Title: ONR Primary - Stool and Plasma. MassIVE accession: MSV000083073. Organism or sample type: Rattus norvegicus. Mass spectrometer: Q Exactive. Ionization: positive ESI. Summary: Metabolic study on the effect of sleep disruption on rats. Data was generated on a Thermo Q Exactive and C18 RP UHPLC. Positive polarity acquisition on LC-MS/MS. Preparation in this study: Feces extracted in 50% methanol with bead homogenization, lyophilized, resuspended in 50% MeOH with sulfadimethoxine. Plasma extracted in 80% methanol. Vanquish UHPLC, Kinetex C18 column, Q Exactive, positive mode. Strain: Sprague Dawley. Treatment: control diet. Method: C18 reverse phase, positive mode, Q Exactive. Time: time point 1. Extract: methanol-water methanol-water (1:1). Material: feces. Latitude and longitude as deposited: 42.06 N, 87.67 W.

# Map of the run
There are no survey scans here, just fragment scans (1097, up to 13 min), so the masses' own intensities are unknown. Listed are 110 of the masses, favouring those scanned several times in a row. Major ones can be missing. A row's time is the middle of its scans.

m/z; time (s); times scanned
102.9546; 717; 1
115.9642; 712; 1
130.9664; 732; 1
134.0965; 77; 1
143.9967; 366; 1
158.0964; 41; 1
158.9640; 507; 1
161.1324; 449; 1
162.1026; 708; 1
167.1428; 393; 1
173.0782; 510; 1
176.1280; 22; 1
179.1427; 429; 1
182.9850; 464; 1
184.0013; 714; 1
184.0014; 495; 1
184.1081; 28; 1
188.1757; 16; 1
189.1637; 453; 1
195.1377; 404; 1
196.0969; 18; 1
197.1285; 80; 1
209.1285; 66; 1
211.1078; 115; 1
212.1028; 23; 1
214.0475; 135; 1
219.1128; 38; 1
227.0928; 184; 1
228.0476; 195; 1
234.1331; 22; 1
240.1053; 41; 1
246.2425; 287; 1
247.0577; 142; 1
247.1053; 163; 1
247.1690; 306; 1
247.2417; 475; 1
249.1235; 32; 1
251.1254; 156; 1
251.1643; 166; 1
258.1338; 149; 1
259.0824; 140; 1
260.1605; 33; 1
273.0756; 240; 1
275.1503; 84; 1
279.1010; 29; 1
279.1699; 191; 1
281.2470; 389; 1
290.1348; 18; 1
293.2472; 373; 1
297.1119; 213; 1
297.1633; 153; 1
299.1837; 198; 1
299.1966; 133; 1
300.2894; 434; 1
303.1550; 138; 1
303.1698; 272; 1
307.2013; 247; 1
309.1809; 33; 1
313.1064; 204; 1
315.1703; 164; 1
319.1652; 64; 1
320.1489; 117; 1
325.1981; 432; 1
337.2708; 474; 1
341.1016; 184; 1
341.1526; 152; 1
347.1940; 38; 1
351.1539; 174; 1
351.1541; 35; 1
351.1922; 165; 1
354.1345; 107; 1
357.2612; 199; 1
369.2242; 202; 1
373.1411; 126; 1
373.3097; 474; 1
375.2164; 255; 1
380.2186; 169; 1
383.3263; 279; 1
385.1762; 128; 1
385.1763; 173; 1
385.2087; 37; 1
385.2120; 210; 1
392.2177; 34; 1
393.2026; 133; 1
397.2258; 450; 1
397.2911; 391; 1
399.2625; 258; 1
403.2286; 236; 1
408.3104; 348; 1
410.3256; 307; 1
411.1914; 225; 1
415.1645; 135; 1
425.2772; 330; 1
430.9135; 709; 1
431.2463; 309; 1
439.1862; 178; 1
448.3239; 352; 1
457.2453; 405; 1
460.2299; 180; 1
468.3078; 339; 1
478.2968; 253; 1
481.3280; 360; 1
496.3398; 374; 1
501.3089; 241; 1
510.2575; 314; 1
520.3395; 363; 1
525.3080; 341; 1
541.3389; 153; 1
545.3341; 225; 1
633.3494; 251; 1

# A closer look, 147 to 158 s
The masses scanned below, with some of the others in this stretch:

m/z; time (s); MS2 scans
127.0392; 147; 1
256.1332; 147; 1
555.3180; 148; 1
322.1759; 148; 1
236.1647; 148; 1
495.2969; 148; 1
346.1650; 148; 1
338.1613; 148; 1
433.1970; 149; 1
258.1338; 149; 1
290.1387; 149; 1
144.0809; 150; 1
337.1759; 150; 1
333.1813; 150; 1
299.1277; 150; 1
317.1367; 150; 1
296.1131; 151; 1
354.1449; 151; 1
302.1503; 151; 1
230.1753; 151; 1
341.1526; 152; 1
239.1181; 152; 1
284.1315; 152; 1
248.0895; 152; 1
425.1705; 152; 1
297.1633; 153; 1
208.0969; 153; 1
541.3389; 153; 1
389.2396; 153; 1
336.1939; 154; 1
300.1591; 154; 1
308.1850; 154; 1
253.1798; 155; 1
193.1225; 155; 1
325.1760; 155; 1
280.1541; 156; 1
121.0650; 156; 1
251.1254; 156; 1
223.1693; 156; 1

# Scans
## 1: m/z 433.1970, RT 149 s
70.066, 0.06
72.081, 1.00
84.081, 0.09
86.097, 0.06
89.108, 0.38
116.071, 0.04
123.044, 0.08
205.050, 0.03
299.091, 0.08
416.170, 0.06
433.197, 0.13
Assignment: Tentative formulas, best first: C22H29N2O7+, score 0.85. Top candidate: [M+H]+ of C22H28N2O7. Assuming C22H29N2O7+: assigned product ions: 416.170 C22H26NO7+, 299.091 C17H15O5+, 123.044 C7H7O2+, 89.108 C4H13N2+, 86.097 C5H12N+, 84.081 C5H10N+, 72.081 C4H10N+, 70.066 C4H8N+.

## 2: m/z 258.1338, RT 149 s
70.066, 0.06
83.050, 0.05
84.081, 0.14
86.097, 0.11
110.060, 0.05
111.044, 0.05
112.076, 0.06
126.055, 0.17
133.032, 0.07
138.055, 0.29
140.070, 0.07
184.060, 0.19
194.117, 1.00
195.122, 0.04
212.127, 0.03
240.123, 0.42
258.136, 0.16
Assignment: The ion is C12H20NO5+. Another ion of the same compound would help confirm this. (p = 0.91).
Peak formulas, by exact mass:
70.066 C4H8N+
83.050 C5H7O+
84.081 C5H10N+
86.097 C5H12N+
110.060 C6H8NO+
111.044 C6H7O2+
112.076 C6H10NO+
126.055 C6H8NO2+
138.055 C7H8NO2+
140.070 C7H10NO2+
184.060 C8H10NO4+
194.117 C11H16NO2+
240.123 C12H18NO4+
258.136 precursor

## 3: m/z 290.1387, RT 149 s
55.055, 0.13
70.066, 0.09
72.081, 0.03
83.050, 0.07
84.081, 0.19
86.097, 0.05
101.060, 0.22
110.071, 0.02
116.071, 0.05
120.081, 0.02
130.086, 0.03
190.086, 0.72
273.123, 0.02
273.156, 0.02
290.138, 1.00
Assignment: The ion is C16H20NO4+. (p = 0.99).
Peak formulas, by exact mass:
55.055 C4H7+
70.066 C4H8N+
72.081 C4H10N+
83.050 C5H7O+
84.081 C5H10N+
86.097 C5H12N+
101.060 C5H9O2+
116.071 C5H10NO2+
190.086 C11H12NO2+
290.138 precursor

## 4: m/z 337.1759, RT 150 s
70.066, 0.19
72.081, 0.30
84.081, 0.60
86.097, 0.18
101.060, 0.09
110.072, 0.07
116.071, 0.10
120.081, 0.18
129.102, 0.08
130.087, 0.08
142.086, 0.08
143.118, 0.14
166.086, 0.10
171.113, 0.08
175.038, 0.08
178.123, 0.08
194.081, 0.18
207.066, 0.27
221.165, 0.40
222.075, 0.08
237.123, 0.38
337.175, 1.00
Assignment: Likely formula C17H24N2O5 ([M+H]+, ion C17H25N2O5+). This scan alone may not settle the call. (p = 0.77).
Possible structures for C17H24N2O5 [M+H]+ (probability):
CC(C)CC(NC(=O)C(Cc1ccccc1)NCC(=O)O)C(=O)O, p=35%
CC(C)CC(NC(=O)CNC(Cc1ccccc1)C(=O)O)C(=O)O (in silico), p=3%
something else, p=62%
Peak formulas, by exact mass:
70.066 C4H8N+
72.081 C4H10N+
84.081 C5H10N+
86.097 C5H12N+
101.060 C5H9O2+
116.071 C5H10NO2+
120.081 C8H10N+
129.102 C6H13N2O+
130.087 C6H12NO2+
142.086 C7H12NO2+
143.118 C7H15N2O+
166.086 C9H12NO2+
171.113 C8H15N2O2+
178.123 C11H16NO+
194.081 C10H12NO3+
207.066 C11H11O4+
221.165 C13H21N2O+
237.123 C12H17N2O3+
337.175 precursor

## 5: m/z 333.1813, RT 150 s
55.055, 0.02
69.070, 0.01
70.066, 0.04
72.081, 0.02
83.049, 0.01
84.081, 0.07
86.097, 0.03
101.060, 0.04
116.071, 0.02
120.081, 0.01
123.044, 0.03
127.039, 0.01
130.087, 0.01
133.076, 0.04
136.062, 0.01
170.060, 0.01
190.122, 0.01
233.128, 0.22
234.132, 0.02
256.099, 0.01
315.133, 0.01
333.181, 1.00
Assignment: Tentative formulas, best first: C18H25N2O4+, score 0.23. Low-mass fragments fit 133.076 C8H9N2+, 130.087 C6H12NO2+, 116.071 C5H10NO2+, 101.060 C5H9O2+, 86.097 C5H12N+, 84.081 C5H10N+, 83.049 C5H7O+, 72.081 C4H10N+, 70.066 C4H8N+, 55.055 C4H7+. Commonly read as 84.081 (lysine or pipecolate immonium), 70.066 (proline immonium), though other structures fit.

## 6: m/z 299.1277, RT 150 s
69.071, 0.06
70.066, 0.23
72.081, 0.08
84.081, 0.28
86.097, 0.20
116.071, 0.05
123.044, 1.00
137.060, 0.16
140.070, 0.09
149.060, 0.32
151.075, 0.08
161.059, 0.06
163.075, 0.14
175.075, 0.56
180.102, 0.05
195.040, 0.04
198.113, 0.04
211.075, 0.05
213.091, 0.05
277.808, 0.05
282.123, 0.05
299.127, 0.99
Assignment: Low-mass fragments fit 123.044 C7H7O2+, 116.071 C5H10NO2+, 86.097 C5H12N+, 84.081 C5H10N+, 72.081 C4H10N+, 70.066 C4H8N+, 69.071 C5H9+. Commonly read as 86.097 (leucine or isoleucine immonium), 84.081 (lysine or pipecolate immonium), 70.066 (proline immonium), though other structures fit.

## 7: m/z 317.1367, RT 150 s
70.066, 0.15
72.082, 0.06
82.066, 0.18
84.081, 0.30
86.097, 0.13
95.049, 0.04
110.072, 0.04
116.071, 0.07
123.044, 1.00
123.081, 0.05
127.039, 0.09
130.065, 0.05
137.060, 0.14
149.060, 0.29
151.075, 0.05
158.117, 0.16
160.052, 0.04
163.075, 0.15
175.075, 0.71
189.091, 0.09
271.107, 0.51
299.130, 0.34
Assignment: Tentative formulas, best first: C12H22N4O4P+, score 0.82. Top candidate: [M+H]+ of C12H21N4O4P. Assuming C12H22N4O4P+: assigned ions: 130.065 C9H8N+, 123.081 C8H11O+, 110.072 C5H8N3+, 86.097 C5H12N+, 84.081 C5H10N+, 82.066 C5H8N+, 72.082 C4H10N+, 70.066 C4H8N+.

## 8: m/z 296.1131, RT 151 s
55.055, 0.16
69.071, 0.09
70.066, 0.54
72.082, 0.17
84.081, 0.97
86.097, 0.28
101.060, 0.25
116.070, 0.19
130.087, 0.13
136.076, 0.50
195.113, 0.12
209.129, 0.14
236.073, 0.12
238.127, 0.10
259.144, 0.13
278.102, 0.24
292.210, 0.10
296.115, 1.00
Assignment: Likely formula C14H17NO6 ([M+H]+, ion C14H18NO6+). This scan alone may not settle the call. (p = 0.71).
Peak formulas, by exact mass:
55.055 C4H7+
69.071 C5H9+
70.066 C4H8N+
72.082 C4H10N+
84.081 C5H10N+
86.097 C5H12N+
101.060 C5H9O2+
116.070 C5H10NO2+
130.087 C6H12NO2+
136.076 C8H10NO+
278.102 C14H16NO5+
296.115 precursor

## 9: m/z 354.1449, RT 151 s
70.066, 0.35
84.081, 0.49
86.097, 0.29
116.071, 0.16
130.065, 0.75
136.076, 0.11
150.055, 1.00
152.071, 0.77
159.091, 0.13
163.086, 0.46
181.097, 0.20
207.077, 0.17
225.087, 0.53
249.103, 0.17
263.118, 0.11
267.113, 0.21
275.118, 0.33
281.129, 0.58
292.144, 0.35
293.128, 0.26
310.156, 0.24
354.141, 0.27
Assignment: Tentatively Cc1ncc(CO)c(C2NC(C(=O)O)Cc3c2[nH]c2ccccc32)c1O (C19H19N3O4, [M+H]+). (p = 0.52).
Possible structures for C19H19N3O4 [M+H]+ (probability):
Cc1ncc(CO)c(C2NC(C(=O)O)Cc3c2[nH]c2ccccc32)c1O, p=52%
something else, p=48%
Peak formulas, by exact mass:
70.066 C4H8N+
84.081 C5H10N+
86.097 C5H12N+
116.071 C5H10NO2+
130.065 C9H8N+
136.076 C8H10NO+
150.055 C8H8NO2+
152.071 C8H10NO2+
159.091 C10H11N2+
163.086 C9H11N2O+
181.097 C9H13N2O2+
207.077 C10H11N2O3+
225.087 C10H13N2O4+
249.103 C16H13N2O+
263.118 C17H15N2O+
267.113 C16H15N2O2+
275.118 C18H15N2O+
281.129 C17H17N2O2+
292.144 C18H18N3O+
293.128 C18H17N2O2+
310.156 C18H20N3O2+

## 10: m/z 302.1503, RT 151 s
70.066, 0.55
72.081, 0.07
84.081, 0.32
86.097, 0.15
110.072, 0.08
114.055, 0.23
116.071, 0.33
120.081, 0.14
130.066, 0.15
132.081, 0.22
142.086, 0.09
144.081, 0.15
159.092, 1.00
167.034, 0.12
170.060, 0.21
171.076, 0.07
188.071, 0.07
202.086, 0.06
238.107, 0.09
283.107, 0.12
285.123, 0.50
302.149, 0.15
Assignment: [M+H]+ of C16H19N3O3; probably trp-pro, NC(Cc1c[nH]c2ccccc12)C(=O)N1CCCC1C(=O)O or a near isomer. (p = 0.89). Class: Carboxylic acids and derivatives.
Peak formulas, by exact mass:
70.066 C4H8N+
72.081 C4H10N+
84.081 C5H10N+
86.097 C5H12N+
110.072 C5H8N3+
114.055 C5H8NO2+
116.071 C5H10NO2+
120.081 C8H10N+
130.066 C9H8N+
132.081 C9H10N+
142.086 C7H12NO2+
144.081 C10H10N+
159.092 C10H11N2+
170.060 C11H8NO+
171.076 C7H11N2O3+
188.071 C11H10NO2+
202.086 C12H12NO2+
285.123 C16H17N2O3+
302.149 precursor

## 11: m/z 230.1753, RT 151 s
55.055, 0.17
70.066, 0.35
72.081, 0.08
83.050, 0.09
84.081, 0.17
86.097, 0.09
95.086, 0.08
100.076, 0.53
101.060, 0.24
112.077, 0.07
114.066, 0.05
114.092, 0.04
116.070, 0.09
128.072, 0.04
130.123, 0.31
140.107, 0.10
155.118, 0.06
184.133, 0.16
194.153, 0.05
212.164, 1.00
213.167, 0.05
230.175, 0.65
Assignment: The ion is C12H24NO3+. (p = 1.00).
Peak formulas, by exact mass:
55.055 C4H7+
70.066 C4H8N+
72.081 C4H10N+
83.050 C5H7O+
84.081 C5H10N+
86.097 C5H12N+
95.086 C7H11+
100.076 C5H10NO+
101.060 C5H9O2+
112.077 C6H10NO+
114.092 C6H12NO+
116.070 C5H10NO2+
130.123 C7H16NO+
140.107 C8H14NO+
184.133 C10H18NO2+
194.153 C12H20NO+
212.164 C12H22NO2+
230.175 precursor

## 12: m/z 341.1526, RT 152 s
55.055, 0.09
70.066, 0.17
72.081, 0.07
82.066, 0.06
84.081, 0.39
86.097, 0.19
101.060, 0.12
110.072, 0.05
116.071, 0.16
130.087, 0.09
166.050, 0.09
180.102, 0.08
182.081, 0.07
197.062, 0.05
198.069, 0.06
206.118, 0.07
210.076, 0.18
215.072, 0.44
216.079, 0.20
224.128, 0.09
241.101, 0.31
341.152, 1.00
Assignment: Low-mass fragments fit 130.087 C6H12NO2+, 116.071 C5H10NO2+, 110.072 C5H8N3+, 101.060 C5H9O2+, 86.097 C5H12N+, 84.081 C5H10N+, 82.066 C5H8N+, 72.081 C4H10N+, 70.066 C4H8N+, 55.055 C4H7+. Commonly read as 86.097 (leucine or isoleucine immonium), 84.081 (lysine or pipecolate immonium), 70.066 (proline immonium), though other structures fit.

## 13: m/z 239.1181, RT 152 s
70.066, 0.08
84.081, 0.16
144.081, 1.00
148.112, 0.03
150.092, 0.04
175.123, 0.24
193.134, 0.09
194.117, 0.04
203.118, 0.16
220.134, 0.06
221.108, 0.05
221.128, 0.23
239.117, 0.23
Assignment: Tentative composition C15H15N2O+. The call may need more than this one scan. (p = 0.68).
Peak formulas, by exact mass:
70.066 C4H8N+
84.081 C5H10N+
144.081 C10H10N+
221.108 C15H13N2+
239.117 precursor

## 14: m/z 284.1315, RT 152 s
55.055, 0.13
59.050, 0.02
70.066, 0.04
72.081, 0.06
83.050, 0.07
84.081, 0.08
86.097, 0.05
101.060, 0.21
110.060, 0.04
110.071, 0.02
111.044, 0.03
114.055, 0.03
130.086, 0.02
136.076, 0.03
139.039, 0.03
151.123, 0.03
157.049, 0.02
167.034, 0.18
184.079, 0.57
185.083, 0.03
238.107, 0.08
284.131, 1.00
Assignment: Low-mass fragments fit 110.060 C6H8NO+, 101.060 C5H9O2+, 86.097 C5H12N+, 84.081 C5H10N+, 83.050 C5H7O+, 72.081 C4H10N+, 70.066 C4H8N+.

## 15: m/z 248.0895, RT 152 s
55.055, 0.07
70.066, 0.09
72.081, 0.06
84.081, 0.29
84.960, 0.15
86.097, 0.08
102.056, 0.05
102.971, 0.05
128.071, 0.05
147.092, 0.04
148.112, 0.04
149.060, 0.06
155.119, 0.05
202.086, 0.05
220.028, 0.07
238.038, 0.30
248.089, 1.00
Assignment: Likely formula C11H15NO4 ([M+Na]+, ion C11H15NNaO4+). This scan alone may not settle the call. (p = 0.76).
Possible structures for C11H15NO4 [M+Na]+ (probability):
Etilevodopa, CCOC(=O)C(N)Cc1ccc(O)c(O)c1, p=24%
COC(=O)C1=C(C)NC(C)=C(C(=O)OC)C1, p=3%
something else, p=73%
Peak formulas, by exact mass:
55.055 C4H7+
70.066 C4H8N+
72.081 C4H10N+
84.081 C5H10N+
86.097 C5H12N+
102.056 C4H8NO2+
128.071 C6H10NO2+
149.060 C9H9O2+
248.089 precursor

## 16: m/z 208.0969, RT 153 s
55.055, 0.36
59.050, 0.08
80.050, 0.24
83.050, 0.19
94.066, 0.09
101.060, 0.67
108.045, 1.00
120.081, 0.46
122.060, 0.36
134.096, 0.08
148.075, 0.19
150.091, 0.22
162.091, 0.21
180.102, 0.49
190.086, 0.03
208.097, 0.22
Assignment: The ion is C11H14NO3+. (p = 0.99).
Possible structures (probability):
5-[2-formyl-5-(hydroxymethyl)pyrrol-1-yl]pentanoic acid, O=Cc1ccc(CO)n1CCCCC(=O)O as [M+H-H2O]+ (in silico), p=6%
CC(C)C1C(=O)OCc2ccc(C=O)n21 as [M+H]+, p=6%
CC(CC(=O)O)Cn1c(C=O)ccc1CO as [M+H-H2O]+ (in silico), p=3%
something else, p=85%
Peak formulas, by exact mass:
55.055 C4H7+
59.050 C3H7O+
80.050 C5H6N+
83.050 C5H7O+
94.066 C6H8N+
101.060 C5H9O2+
108.045 C6H6NO+
120.081 C8H10N+
122.060 C7H8NO+
134.096 C9H12N+
148.075 C9H10NO+
150.091 C9H12NO+
162.091 C10H12NO+
180.102 C10H14NO2+
208.097 precursor

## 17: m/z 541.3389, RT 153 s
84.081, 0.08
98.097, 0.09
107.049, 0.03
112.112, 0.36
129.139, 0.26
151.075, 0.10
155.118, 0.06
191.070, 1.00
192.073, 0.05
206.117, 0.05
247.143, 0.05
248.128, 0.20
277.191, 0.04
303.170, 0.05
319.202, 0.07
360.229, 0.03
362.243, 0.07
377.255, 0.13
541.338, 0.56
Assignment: Likely formula C30H44N4O5 ([M+H]+, ion C30H45N4O5+). (p = 0.90).
Peak formulas, by exact mass:
84.081 C5H10N+
98.097 C6H12N+
112.112 C7H14N+
129.139 C7H17N2+
151.075 C9H11O2+
155.118 C8H15N2O+
191.070 C11H11O3+
206.117 C12H16NO2+
248.128 C14H18NO3+
303.170 C17H23N2O3+
319.202 C18H27N2O3+
362.243 C20H32N3O3+
377.255 C20H33N4O3+
541.338 precursor

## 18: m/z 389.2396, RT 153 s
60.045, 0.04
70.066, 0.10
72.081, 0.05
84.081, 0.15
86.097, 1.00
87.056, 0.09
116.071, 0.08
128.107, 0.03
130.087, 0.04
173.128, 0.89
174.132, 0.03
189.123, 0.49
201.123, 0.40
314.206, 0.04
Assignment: Likely formula C17H32N4O6 ([M+H]+, ion C17H33N4O6+). (p = 0.97). Class: Polypeptides.
Possible structures for C17H32N4O6 [M+H]+ (probability):
CC(C)CC(NC(=O)C(N)CO)C(=O)NC(CC(C)C)C(=O)NCC(=O)O (in silico), p=12%
CCC(C)C(NC(=O)C(N)CO)C(=O)NC(CC(C)C)C(=O)NCC(=O)O (in silico), p=3%
something else, p=85%
Peak formulas, by exact mass:
60.045 C2H6NO+
70.066 C4H8N+
72.081 C4H10N+
84.081 C5H10N+
86.097 C5H12N+
87.056 C3H7N2O+
116.071 C5H10NO2+
130.087 C6H12NO2+
173.128 C8H17N2O2+
189.123 C8H17N2O3+
201.123 C9H17N2O3+

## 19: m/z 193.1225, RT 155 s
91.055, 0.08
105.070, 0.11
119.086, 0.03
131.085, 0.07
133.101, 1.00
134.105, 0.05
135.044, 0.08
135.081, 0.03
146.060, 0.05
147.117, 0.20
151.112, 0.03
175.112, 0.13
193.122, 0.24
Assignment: The ion is C12H17O2+. (p = 1.00).
Possible structures for C12H16O2 [M+H]+ (probability):
CC(=O)OC1CC2CC1C1CC=CC21, p=18%
C=C(C)C1C=CC2(C)OC(=O)CC2C1, p=6%
something else, p=76%
Peak formulas, by exact mass:
91.055 C7H7+
105.070 C8H9+
131.085 C10H11+
133.101 C10H13+
135.044 C8H7O2+
147.117 C11H15+
175.112 C12H15O+
193.122 precursor

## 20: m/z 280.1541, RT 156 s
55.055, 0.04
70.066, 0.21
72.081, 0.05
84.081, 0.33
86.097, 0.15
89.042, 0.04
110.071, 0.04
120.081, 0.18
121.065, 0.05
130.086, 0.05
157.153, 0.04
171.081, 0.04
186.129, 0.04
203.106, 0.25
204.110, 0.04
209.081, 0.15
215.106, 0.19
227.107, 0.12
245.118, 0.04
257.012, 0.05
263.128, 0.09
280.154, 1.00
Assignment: The ion is C15H22NO4+. (p = 0.98).
Peak formulas, by exact mass:
55.055 C4H7+
70.066 C4H8N+
72.081 C4H10N+
84.081 C5H10N+
86.097 C5H12N+
120.081 C8H10N+
121.065 C8H9O+
130.086 C6H12NO2+
171.081 C12H11O+
186.129 C13H16N+
209.081 C11H13O4+
227.107 C15H15O2+
245.118 C15H17O3+
263.128 C15H19O4+
280.154 precursor

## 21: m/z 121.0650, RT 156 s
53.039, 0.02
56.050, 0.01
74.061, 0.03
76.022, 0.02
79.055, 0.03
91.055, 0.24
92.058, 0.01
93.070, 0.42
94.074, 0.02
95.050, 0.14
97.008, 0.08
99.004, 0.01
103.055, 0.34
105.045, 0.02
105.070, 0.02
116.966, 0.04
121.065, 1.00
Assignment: The ion is C8H9O+. (p = 1.00).
Peak formulas, by exact mass:
53.039 C4H5+
79.055 C6H7+
91.055 C7H7+
93.070 C7H9+
95.050 C6H7O+
103.055 C8H7+
121.065 precursor

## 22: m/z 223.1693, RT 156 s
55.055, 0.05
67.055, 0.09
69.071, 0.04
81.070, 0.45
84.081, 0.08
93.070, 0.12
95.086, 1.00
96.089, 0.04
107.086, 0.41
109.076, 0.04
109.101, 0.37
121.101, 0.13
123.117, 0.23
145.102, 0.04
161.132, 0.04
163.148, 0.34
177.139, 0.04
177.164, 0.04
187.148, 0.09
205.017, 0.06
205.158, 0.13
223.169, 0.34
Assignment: The ion is C14H23O2+. (p = 1.00).
Peak formulas, by exact mass:
55.055 C4H7+
67.055 C5H7+
69.071 C5H9+
81.070 C6H9+
93.070 C7H9+
95.086 C7H11+
107.086 C8H11+
109.101 C8H13+
121.101 C9H13+
123.117 C9H15+
163.148 C12H19+
177.164 C13H21+
187.148 C14H19+
205.158 C14H21O+
223.169 precursor

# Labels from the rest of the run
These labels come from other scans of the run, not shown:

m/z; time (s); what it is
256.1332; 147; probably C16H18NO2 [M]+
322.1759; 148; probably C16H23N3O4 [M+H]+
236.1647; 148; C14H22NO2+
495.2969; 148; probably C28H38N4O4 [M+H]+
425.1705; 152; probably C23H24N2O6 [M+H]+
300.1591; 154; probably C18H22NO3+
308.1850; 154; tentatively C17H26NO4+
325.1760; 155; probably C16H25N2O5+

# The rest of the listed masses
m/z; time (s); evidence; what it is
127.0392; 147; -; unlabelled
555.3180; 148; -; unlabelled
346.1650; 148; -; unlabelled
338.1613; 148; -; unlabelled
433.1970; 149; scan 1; unlabelled
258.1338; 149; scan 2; probably C12H20NO5+
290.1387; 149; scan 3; C16H20NO4+
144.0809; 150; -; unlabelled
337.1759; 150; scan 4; probably C17H24N2O5 [M+H]+
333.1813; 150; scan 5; unlabelled
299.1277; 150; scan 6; unlabelled
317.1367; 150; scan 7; unlabelled
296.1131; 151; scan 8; probably C14H17NO6 [M+H]+
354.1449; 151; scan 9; tentatively Cc1ncc(CO)c(C2NC(C(=O)O)Cc3c2[nH]c2ccccc32)c1O, C19H19N3O4 [M+H]+
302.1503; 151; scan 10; likely trp-pro or an isomer, C16H19N3O3 [M+H]+
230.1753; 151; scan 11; C12H24NO3+
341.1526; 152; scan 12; unlabelled
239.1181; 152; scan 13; tentatively C15H15N2O+
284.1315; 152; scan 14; unlabelled
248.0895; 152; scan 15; probably C11H15NO4 [M+Na]+
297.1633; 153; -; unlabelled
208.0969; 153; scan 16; C11H14NO3+
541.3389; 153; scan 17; probably C30H44N4O5 [M+H]+
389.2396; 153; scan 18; probably C17H32N4O6 [M+H]+
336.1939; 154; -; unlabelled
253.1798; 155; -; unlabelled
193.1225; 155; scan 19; C12H17O2+
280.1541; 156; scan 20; C15H22NO4+
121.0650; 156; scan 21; C8H9O+
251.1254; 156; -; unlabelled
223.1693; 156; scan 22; C14H23O2+